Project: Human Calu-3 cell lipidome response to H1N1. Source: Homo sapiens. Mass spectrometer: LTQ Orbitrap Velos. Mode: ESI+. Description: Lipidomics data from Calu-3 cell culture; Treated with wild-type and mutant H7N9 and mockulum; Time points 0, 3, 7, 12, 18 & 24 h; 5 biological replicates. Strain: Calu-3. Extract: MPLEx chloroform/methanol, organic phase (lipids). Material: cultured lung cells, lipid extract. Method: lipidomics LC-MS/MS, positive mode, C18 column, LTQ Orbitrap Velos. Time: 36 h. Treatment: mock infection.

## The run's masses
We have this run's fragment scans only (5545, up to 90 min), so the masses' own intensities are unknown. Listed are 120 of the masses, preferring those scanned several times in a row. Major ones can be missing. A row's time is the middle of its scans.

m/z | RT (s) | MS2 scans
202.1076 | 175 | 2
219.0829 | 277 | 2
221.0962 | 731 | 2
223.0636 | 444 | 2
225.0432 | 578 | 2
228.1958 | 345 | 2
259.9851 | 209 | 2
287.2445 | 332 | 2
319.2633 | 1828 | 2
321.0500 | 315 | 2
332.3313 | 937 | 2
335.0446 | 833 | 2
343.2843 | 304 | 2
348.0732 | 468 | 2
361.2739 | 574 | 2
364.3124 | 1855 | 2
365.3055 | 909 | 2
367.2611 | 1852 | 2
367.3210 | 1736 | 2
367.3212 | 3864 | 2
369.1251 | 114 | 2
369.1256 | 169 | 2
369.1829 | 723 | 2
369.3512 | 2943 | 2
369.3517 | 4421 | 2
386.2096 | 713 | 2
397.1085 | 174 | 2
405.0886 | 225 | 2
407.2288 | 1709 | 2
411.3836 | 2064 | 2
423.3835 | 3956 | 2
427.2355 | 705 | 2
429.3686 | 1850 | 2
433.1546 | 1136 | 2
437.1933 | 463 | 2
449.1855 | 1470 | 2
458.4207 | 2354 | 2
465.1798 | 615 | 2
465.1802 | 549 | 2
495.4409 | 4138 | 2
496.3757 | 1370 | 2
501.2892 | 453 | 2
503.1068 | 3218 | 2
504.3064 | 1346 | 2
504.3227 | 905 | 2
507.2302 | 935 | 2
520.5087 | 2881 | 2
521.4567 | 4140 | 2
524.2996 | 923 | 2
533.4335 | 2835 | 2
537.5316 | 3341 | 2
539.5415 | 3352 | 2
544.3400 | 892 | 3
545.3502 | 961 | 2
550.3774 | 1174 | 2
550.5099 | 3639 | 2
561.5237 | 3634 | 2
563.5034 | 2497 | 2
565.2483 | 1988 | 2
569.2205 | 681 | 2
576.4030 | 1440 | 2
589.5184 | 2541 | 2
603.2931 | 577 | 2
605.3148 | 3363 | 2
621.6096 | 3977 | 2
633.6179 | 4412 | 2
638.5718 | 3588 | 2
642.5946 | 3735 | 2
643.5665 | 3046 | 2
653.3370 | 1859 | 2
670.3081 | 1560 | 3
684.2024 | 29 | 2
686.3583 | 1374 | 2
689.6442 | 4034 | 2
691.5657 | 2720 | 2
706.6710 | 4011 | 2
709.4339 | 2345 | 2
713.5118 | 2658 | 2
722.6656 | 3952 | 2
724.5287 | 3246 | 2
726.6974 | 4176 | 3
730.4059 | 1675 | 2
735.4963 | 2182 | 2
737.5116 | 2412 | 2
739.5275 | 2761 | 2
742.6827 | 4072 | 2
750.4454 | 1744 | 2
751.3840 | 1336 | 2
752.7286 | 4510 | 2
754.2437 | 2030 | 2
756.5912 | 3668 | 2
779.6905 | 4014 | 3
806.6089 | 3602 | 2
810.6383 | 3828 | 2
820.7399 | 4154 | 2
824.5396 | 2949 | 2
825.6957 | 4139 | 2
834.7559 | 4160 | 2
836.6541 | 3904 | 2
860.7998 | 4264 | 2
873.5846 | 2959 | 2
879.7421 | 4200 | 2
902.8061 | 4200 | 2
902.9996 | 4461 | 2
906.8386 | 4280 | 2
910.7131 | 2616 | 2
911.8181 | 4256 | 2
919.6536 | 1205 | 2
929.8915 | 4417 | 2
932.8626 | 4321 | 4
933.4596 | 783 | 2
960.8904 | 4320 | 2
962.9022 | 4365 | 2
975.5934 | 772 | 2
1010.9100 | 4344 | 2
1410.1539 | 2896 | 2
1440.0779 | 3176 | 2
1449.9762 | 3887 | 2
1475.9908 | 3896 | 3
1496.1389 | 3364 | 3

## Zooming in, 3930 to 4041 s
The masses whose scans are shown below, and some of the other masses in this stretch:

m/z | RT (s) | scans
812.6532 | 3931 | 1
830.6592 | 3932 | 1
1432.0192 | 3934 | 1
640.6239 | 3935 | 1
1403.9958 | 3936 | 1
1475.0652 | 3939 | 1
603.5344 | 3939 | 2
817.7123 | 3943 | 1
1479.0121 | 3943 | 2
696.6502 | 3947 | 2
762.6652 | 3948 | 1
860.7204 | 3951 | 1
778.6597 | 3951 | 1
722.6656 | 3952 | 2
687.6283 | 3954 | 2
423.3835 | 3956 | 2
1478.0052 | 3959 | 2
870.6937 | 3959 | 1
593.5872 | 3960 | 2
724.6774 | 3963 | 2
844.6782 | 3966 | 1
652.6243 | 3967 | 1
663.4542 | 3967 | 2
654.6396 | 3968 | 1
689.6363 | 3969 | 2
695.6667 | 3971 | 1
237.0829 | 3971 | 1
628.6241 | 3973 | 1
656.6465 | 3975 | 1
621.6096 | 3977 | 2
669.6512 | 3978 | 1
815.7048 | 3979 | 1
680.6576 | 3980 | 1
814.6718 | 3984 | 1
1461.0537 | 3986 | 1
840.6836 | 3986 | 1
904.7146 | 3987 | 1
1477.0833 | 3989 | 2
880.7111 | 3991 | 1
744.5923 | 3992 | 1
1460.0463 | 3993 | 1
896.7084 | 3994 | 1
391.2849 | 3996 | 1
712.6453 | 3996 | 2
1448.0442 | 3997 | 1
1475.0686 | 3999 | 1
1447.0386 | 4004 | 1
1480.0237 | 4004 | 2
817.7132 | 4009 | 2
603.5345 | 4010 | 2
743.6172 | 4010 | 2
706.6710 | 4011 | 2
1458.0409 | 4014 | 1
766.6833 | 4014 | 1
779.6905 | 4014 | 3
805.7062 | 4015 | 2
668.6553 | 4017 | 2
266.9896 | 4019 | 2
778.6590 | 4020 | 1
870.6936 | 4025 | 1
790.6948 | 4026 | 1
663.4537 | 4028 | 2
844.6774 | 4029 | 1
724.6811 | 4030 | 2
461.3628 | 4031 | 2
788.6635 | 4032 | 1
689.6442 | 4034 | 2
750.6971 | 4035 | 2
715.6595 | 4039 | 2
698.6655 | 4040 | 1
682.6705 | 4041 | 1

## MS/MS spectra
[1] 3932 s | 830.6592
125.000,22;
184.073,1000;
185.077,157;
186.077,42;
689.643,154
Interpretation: Composition C47H93NO8P+; not identified further. (p = 0.97). Class: Glycerophospholipids.
Peaks: 689.643 C45H85O4+ | 184.073 C5H15NO4P+

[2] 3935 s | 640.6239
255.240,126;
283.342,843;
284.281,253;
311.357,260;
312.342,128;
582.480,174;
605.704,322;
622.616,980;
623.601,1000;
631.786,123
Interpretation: Ion formula probably C40H82NO4+.

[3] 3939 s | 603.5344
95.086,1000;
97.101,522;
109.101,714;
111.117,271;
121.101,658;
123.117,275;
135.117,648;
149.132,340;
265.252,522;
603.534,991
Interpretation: C39H71O4+; most likely C39H72O5 as [M+H-H2O]+. No structure assigned. (p = 0.96). Class: Glycerolipids.
Peaks: 603.534 precursor | 265.252 C18H33O+ | 149.132 C11H17+ | 135.117 C10H15+ | 123.117 C9H15+ | 121.101 C9H13+ | 111.117 C8H15+ | 109.101 C8H13+ | 97.101 C7H13+ | 95.086 C7H11+

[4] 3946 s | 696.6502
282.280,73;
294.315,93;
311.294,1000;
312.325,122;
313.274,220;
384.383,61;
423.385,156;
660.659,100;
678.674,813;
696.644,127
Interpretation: C43H86NO5+; most likely C43H82O5 as [M+NH4]+. No structure assigned. (p = 0.95). Class: Glycerolipids.
Peaks: 696.644 precursor | 384.383 C24H50NO2+ | 313.274 C19H37O3+ | 312.325 C20H42NO+ | 311.294 C20H39O2+ | 294.315 C20H40N+ | 282.280 C18H36NO+

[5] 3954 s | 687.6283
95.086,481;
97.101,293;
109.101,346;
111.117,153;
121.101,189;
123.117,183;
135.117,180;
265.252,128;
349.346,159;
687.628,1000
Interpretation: Ion formula probably C45H83O4+.
Peaks: 687.628 precursor | 349.346 C24H45O+ | 265.252 C18H33O+ | 135.117 C10H15+ | 123.117 C9H15+ | 121.101 C9H13+ | 111.117 C8H15+ | 109.101 C8H13+ | 97.101 C7H13+ | 95.086 C7H11+

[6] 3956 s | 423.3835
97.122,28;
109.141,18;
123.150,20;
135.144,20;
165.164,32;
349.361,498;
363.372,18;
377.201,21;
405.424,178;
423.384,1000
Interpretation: Composition C27H51O3+; not identified further. A better scan would help confirm this.

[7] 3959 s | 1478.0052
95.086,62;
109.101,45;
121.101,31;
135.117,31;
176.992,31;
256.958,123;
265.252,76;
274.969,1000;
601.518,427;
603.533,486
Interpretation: A weak lead: CL 72:5, C81H148O17P2, [M+Na]+. (p = 0.58).
Peaks: 274.969 C3H10NaO9P2+ | 265.252 C18H33O+ | 256.958 C3H8NaO8P2+ | 109.101 C8H13+ | 95.086 C7H11+

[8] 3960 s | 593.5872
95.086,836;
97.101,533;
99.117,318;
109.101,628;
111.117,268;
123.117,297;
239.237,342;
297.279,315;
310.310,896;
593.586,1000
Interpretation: By mass alone: 123.117 C9H15+, 111.117 C8H15+, 109.101 C8H13+, 99.117 C7H15+, 97.101 C7H13+, 95.086 C7H11+.

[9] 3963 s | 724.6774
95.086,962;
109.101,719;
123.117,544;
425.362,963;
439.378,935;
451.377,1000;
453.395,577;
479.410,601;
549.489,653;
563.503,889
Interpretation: By mass alone: 123.117 C9H15+, 109.101 C8H13+, 95.086 C7H11+.

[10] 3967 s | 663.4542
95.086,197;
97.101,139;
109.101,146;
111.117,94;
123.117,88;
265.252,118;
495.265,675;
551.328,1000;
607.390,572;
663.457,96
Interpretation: [M+H]+ of C42H63O4P, probably Tris(2,4-di-tert-butylphenyl)phosphate, CC(C)(C)c1ccc(OP(=O)(Oc2ccc(C(C)(C)C)cc2C(C)(C)C)Oc2ccc(C(C)(C)C)cc2C(C)(C)C)c(C(C)(C)C)c1. (p = 0.74).
Peaks: 663.457 precursor | 607.390 C38H56O4P+ (loss of C4H8) | 551.328 C34H48O4P+ | 495.265 C30H40O4P+ | 265.252 C18H33O+ | 123.117 C9H15+ | 111.117 C8H15+ | 109.101 C8H13+ | 97.101 C7H13+ | 95.086 C7H11+
Structure candidates for C42H63O4P [M+H]+, most likely first: Tris(2,4-di-tert-butylphenyl)phosphate, CC(C)(C)c1ccc(OP(=O)(Oc2ccc(C(C)(C)C)cc2C(C)(C)C)Oc2ccc(C(C)(C)C)cc2C(C)(C)C)c(C(C)(C)C)c1, p=74% | tris(3,5-ditert-butylphenyl) phosphate, CC(C)(C)c1cc(OP(=O)(Oc2cc(C(C)(C)C)cc(C(C)(C)C)c2)Oc2cc(C(C)(C)C)cc(C(C)(C)C)c2)cc(C(C)(C)C)c1, p=4% | other, p=22%

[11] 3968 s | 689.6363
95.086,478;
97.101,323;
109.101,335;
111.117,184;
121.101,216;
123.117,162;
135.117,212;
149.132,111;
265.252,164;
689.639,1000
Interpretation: By mass alone: 149.132 C11H17+, 135.117 C10H15+, 123.117 C9H15+, 121.101 C9H13+, 111.117 C8H15+, 109.101 C8H13+, 97.101 C7H13+, 95.086 C7H11+. Tentative formulas, best first: C45H86O2P+, score 0.12.

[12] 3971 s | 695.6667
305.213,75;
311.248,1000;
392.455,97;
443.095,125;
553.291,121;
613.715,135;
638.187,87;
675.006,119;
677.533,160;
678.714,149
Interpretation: Ion formula probably C43H87N2O4+. This ion alone may not settle the call.

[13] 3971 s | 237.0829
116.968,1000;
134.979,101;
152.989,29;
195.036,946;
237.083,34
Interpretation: Reads as inorganic or metal-containing ion. (p = 0.93)

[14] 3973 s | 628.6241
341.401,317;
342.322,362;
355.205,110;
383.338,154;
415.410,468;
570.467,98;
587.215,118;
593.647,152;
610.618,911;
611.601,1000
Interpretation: Ion formula probably C39H82NO4+.

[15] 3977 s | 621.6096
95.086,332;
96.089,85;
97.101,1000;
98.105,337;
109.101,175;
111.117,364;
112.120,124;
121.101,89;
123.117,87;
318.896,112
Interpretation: By mass alone: 123.117 C9H15+, 121.101 C9H13+, 111.117 C8H15+, 109.101 C8H13+, 97.101 C7H13+, 95.086 C7H11+.

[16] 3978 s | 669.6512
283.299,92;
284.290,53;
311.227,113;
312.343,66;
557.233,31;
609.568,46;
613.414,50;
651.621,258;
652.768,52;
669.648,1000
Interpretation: Ion formula probably C41H85N2O4+. This ion alone may not settle the call.

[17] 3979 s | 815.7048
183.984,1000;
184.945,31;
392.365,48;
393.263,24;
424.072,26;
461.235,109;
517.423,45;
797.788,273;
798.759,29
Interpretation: Composition C47H96N2O6P+; not identified further. Much of the strong signal is not assigned to this ion.

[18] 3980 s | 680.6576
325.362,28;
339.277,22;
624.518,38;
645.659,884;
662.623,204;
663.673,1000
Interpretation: Reads as inorganic or metal-containing ion. (p = 0.65)

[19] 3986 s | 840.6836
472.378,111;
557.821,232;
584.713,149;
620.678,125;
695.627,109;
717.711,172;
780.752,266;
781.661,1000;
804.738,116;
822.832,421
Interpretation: Composition C49H95NO7P+; not identified further. A better scan would help confirm this.

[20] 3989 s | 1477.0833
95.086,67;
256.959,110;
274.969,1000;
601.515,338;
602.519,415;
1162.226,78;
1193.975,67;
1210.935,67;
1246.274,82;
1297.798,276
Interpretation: Ion formula probably C81H156NO17P2+.

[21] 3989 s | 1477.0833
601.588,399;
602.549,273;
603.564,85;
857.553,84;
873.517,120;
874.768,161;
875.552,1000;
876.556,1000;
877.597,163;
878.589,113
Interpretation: Ion formula probably C81H156NO17P2+. Much of the strong signal is not assigned to this ion.

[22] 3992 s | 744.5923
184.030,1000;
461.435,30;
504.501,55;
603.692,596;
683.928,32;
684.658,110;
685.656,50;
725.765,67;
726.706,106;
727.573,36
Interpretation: Ion formula probably C42H83NO7P+. A better scan would help confirm this.

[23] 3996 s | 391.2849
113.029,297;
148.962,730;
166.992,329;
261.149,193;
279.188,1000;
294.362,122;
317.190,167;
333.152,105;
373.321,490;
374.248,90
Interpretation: Ion formula probably C24H39O4+. A better scan would help confirm this. Much of the strong signal is not assigned to this ion.

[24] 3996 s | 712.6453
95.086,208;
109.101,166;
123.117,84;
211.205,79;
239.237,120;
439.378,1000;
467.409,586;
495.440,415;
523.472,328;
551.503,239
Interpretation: [M+NH4]+ of TG 40:0, C43H82O6 (rule-based lipid annotation).
Peaks: 551.503 C35H67O4+ | 523.472 C33H63O4+ | 495.440 C31H59O4+ | 467.409 C29H55O4+ | 439.378 C27H51O4+ | 239.237 C16H31O+ | 211.205 C14H27O+ | 123.117 C9H15+ | 109.101 C8H13+ | 95.086 C7H11+

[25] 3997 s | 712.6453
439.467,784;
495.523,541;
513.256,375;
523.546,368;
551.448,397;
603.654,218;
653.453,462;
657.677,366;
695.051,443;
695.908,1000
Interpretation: Ion formula probably C43H86NO6+.

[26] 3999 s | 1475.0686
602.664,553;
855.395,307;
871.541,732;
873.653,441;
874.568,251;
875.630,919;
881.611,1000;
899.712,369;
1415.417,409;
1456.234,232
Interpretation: Ion formula probably C81H154NO17P2+. Much of the strong signal is not assigned to this ion.

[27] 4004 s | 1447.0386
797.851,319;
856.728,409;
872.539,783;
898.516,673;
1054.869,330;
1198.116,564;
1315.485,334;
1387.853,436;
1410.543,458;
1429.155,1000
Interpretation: Ion formula probably C79H150NO17P2+. Much of the strong signal is not assigned to this ion.

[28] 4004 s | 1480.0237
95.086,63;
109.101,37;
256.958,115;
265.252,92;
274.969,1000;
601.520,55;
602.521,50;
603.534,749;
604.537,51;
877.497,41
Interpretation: C81H150NaO17P2+; most likely C81H150O17P2 as [M+Na]+. No structure assigned. (p = 0.74). Class: Glycerophospholipids.
Peaks: 274.969 C3H10NaO9P2+ | 265.252 C18H33O+ | 256.958 C3H8NaO8P2+ | 95.086 C7H11+

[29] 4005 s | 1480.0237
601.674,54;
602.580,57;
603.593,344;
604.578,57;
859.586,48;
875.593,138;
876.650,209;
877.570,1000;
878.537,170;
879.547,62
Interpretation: Ion formula probably C81H150NaO17P2+. A better scan would help confirm this. Much of the strong signal is not assigned to this ion.

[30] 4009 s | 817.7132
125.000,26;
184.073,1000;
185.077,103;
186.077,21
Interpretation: C47H98N2O6P+; most likely C47H97N2O6P as [M+H]+. No structure assigned. (p = 0.88). Class: Sphingolipids.
Peaks: 184.073 C5H15NO4P+

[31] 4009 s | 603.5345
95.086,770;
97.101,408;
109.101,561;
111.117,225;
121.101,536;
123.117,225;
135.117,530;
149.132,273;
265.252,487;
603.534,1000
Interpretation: C39H71O4+; most likely C39H72O5 as [M+H-H2O]+. No structure assigned. (p = 0.96). Class: Glycerolipids.
Peaks: 603.534 precursor | 265.252 C18H33O+ | 149.132 C11H17+ | 135.117 C10H15+ | 123.117 C9H15+ | 121.101 C9H13+ | 111.117 C8H15+ | 109.101 C8H13+ | 97.101 C7H13+ | 95.086 C7H11+

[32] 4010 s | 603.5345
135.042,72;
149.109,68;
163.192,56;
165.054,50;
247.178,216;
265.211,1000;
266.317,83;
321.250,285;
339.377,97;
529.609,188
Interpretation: Composition C39H71O4+; not identified further. A better scan would help confirm this.

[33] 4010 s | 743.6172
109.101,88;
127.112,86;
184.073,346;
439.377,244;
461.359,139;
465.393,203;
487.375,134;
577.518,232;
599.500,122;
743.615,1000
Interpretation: By mass alone: 127.112 C8H15O+, 109.101 C8H13+.

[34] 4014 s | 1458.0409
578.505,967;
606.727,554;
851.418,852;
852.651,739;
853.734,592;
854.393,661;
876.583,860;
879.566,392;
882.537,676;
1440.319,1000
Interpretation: Ion formula probably C81H151O17P2+. This ion alone may not settle the call. Much of the strong signal is not assigned to this ion.

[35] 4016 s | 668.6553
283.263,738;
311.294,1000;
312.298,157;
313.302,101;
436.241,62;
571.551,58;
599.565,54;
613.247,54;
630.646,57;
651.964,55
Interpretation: Ion formula probably C42H86NO4+. A better scan would help confirm this. (p = 0.77).
Peaks: 311.294 C20H39O2+ | 283.263 C18H35O2+

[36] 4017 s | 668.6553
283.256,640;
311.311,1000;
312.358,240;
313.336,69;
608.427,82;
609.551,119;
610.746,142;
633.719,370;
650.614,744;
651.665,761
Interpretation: Ion formula probably C42H86NO4+.

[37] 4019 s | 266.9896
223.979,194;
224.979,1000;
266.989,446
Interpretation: Reads as inorganic or metal-containing ion. (p = 0.80)

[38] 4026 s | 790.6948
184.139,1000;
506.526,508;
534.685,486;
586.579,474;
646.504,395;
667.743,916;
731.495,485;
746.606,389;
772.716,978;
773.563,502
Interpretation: Ion formula probably C49H92NO6+. A better scan would help confirm this.

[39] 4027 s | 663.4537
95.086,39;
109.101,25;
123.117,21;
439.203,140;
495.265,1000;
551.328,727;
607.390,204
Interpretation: [M+H]+ of C42H63O4P, probably Tris(2,4-di-tert-butylphenyl)phosphate, CC(C)(C)c1ccc(OP(=O)(Oc2ccc(C(C)(C)C)cc2C(C)(C)C)Oc2ccc(C(C)(C)C)cc2C(C)(C)C)c(C(C)(C)C)c1. (p = 0.80). Class: Organic phosphoric acids and derivatives.
Peaks: 607.390 C38H56O4P+ (loss of C4H8) | 551.328 C34H48O4P+ | 495.265 C30H40O4P+ | 439.203 C26H32O4P+
Structure candidates for C42H63O4P [M+H]+, most likely first: Tris(2,4-di-tert-butylphenyl)phosphate, CC(C)(C)c1ccc(OP(=O)(Oc2ccc(C(C)(C)C)cc2C(C)(C)C)Oc2ccc(C(C)(C)C)cc2C(C)(C)C)c(C(C)(C)C)c1, p=80% | tris(3,5-ditert-butylphenyl) phosphate, CC(C)(C)c1cc(OP(=O)(Oc2cc(C(C)(C)C)cc(C(C)(C)C)c2)Oc2cc(C(C)(C)C)cc(C(C)(C)C)c2)cc(C(C)(C)C)c1, p=4% | other, p=16%

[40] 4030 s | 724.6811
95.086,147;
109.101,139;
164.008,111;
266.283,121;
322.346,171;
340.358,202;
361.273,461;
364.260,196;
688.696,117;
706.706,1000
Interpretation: Ion formula probably C45H90NO5+. A better scan would help confirm this.

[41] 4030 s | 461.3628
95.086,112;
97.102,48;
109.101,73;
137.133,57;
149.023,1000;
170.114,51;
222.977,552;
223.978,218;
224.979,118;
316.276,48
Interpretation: C29H49O4+; most likely C29H48O4 as [M+H]+. No structure assigned. (p = 0.80). Class: Benzene and substituted derivatives. A better scan would help confirm this.
Peaks: 149.023 C8H5O3+ | 137.133 C10H17+ | 109.101 C8H13+ | 97.102 C7H13+ | 95.086 C7H11+
Structure candidates for C29H48O4 [M+H]+, most likely first: 1-O-decyl 2-O-undecyl benzene-1,2-dicarboxylate, CCCCCCCCCCCOC(=O)c1ccccc1C(=O)OCCCCCCCCCC, p=12% | 2-henicosoxycarbonylbenzoic acid, CCCCCCCCCCCCCCCCCCCCCOC(=O)c1ccccc1C(=O)O, p=4% | 1-O-octyl 2-O-tridecyl benzene-1,2-dicarboxylate, CCCCCCCCCCCCCOC(=O)c1ccccc1C(=O)OCCCCCCCC, p=3% | other, p=81%

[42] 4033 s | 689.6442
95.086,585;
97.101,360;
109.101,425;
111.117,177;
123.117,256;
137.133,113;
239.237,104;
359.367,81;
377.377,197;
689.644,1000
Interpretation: Ion formula probably C45H85O4+. (p = 0.52).
Peaks: 689.644 precursor | 377.377 C26H49O+ | 359.367 C26H47+ | 239.237 C16H31O+ | 137.133 C10H17+ | 123.117 C9H15+ | 111.117 C8H15+ | 109.101 C8H13+ | 97.101 C7H13+ | 95.086 C7H11+

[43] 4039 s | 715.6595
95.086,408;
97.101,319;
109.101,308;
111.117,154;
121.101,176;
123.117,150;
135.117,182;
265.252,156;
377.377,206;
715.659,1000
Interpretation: C47H87O4+; most likely C47H88O5 as [M+H-H2O]+. No structure assigned. (p = 0.93). Class: Glycerolipids.
Peaks: 715.659 precursor | 377.377 C26H49O+ | 265.252 C18H33O+ | 135.117 C10H15+ | 123.117 C9H15+ | 121.101 C9H13+ | 111.117 C8H15+ | 109.101 C8H13+ | 97.101 C7H13+ | 95.086 C7H11+

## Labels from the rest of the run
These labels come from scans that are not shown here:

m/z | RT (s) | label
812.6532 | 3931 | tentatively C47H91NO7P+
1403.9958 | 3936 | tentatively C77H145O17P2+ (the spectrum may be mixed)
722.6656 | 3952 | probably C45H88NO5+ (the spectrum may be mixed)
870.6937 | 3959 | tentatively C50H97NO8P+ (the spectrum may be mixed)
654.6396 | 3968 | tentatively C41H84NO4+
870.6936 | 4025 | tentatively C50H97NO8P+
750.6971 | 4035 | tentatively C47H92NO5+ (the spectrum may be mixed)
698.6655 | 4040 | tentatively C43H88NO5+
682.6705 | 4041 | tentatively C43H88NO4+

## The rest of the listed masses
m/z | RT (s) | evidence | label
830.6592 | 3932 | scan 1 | C47H93NO8P+
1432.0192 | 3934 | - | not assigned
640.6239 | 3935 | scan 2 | tentatively C40H82NO4+
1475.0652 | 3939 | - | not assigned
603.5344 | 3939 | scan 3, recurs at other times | probably C39H72O5 [M+H-H2O]+ (perhaps background, or a peak's tail)
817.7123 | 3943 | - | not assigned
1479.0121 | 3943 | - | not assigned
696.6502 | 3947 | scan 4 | probably C43H82O5 [M+NH4]+
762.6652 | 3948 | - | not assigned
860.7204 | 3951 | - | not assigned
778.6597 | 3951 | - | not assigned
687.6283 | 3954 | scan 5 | tentatively C45H83O4+
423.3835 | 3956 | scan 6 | probably C27H51O3+
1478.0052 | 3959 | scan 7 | tentatively CL 72:5, C81H148O17P2 [M+Na]+
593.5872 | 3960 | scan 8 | not assigned
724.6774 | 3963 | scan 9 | not assigned
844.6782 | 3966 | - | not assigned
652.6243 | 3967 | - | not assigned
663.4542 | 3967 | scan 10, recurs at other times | likely Tris(2,4-di-tert-butylphenyl)phosphate, C42H63O4P [M+H]+, usually a lab contaminant (perhaps background, or a peak's tail)
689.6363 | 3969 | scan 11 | not assigned
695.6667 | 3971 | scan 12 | tentatively C43H87N2O4+
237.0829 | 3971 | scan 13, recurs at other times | probably an inorganic or metal-containing ion (perhaps background, or a peak's tail)
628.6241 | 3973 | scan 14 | tentatively C39H82NO4+
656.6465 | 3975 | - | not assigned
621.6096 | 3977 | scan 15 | not assigned
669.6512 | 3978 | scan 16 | tentatively C41H85N2O4+
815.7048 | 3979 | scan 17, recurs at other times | probably C47H96N2O6P+ (the spectrum may be mixed) (perhaps background, or a peak's tail)
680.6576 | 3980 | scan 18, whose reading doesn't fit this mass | not assigned
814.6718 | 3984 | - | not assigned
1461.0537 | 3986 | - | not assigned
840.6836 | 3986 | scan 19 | probably C49H95NO7P+
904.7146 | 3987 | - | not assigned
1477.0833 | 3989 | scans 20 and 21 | tentatively C81H156NO17P2+
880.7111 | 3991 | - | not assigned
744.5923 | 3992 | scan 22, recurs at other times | tentatively C42H83NO7P+ (perhaps background, or a peak's tail)
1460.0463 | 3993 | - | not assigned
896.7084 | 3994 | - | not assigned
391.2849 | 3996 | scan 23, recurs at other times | tentatively C24H39O4+ (the spectrum may be mixed) (perhaps background, or a peak's tail)
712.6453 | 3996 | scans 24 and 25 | TG 40:0, C43H82O6 [M+NH4]+
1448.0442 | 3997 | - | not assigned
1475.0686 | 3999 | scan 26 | tentatively C81H154NO17P2+ (the spectrum may be mixed)
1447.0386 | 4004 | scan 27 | tentatively C79H150NO17P2+ (the spectrum may be mixed)
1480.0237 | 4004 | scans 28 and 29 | probably C81H150O17P2 [M+Na]+
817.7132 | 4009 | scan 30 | probably C47H97N2O6P [M+H]+
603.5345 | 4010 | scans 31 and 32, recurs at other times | probably C39H72O5 [M+H-H2O]+ (perhaps background, or a peak's tail)
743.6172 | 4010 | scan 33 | not assigned
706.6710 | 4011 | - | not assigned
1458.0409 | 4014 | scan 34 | tentatively C81H151O17P2+ (the spectrum may be mixed)
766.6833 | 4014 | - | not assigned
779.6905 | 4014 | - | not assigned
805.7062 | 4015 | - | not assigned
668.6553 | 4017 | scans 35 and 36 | tentatively C42H86NO4+
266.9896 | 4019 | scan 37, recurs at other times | probably an inorganic or metal-containing ion (perhaps background, or a peak's tail)
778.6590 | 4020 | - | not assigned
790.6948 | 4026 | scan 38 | tentatively C49H92NO6+
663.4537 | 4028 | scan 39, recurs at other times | likely Tris(2,4-di-tert-butylphenyl)phosphate, C42H63O4P [M+H]+, usually a lab contaminant (perhaps background, or a peak's tail)
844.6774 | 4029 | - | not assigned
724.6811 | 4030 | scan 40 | tentatively C45H90NO5+
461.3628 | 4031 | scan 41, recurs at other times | probably C29H48O4 [M+H]+ (perhaps background, or a peak's tail)
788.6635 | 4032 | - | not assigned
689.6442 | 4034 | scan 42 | tentatively C45H85O4+
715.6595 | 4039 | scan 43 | probably C47H88O5 [M+H-H2O]+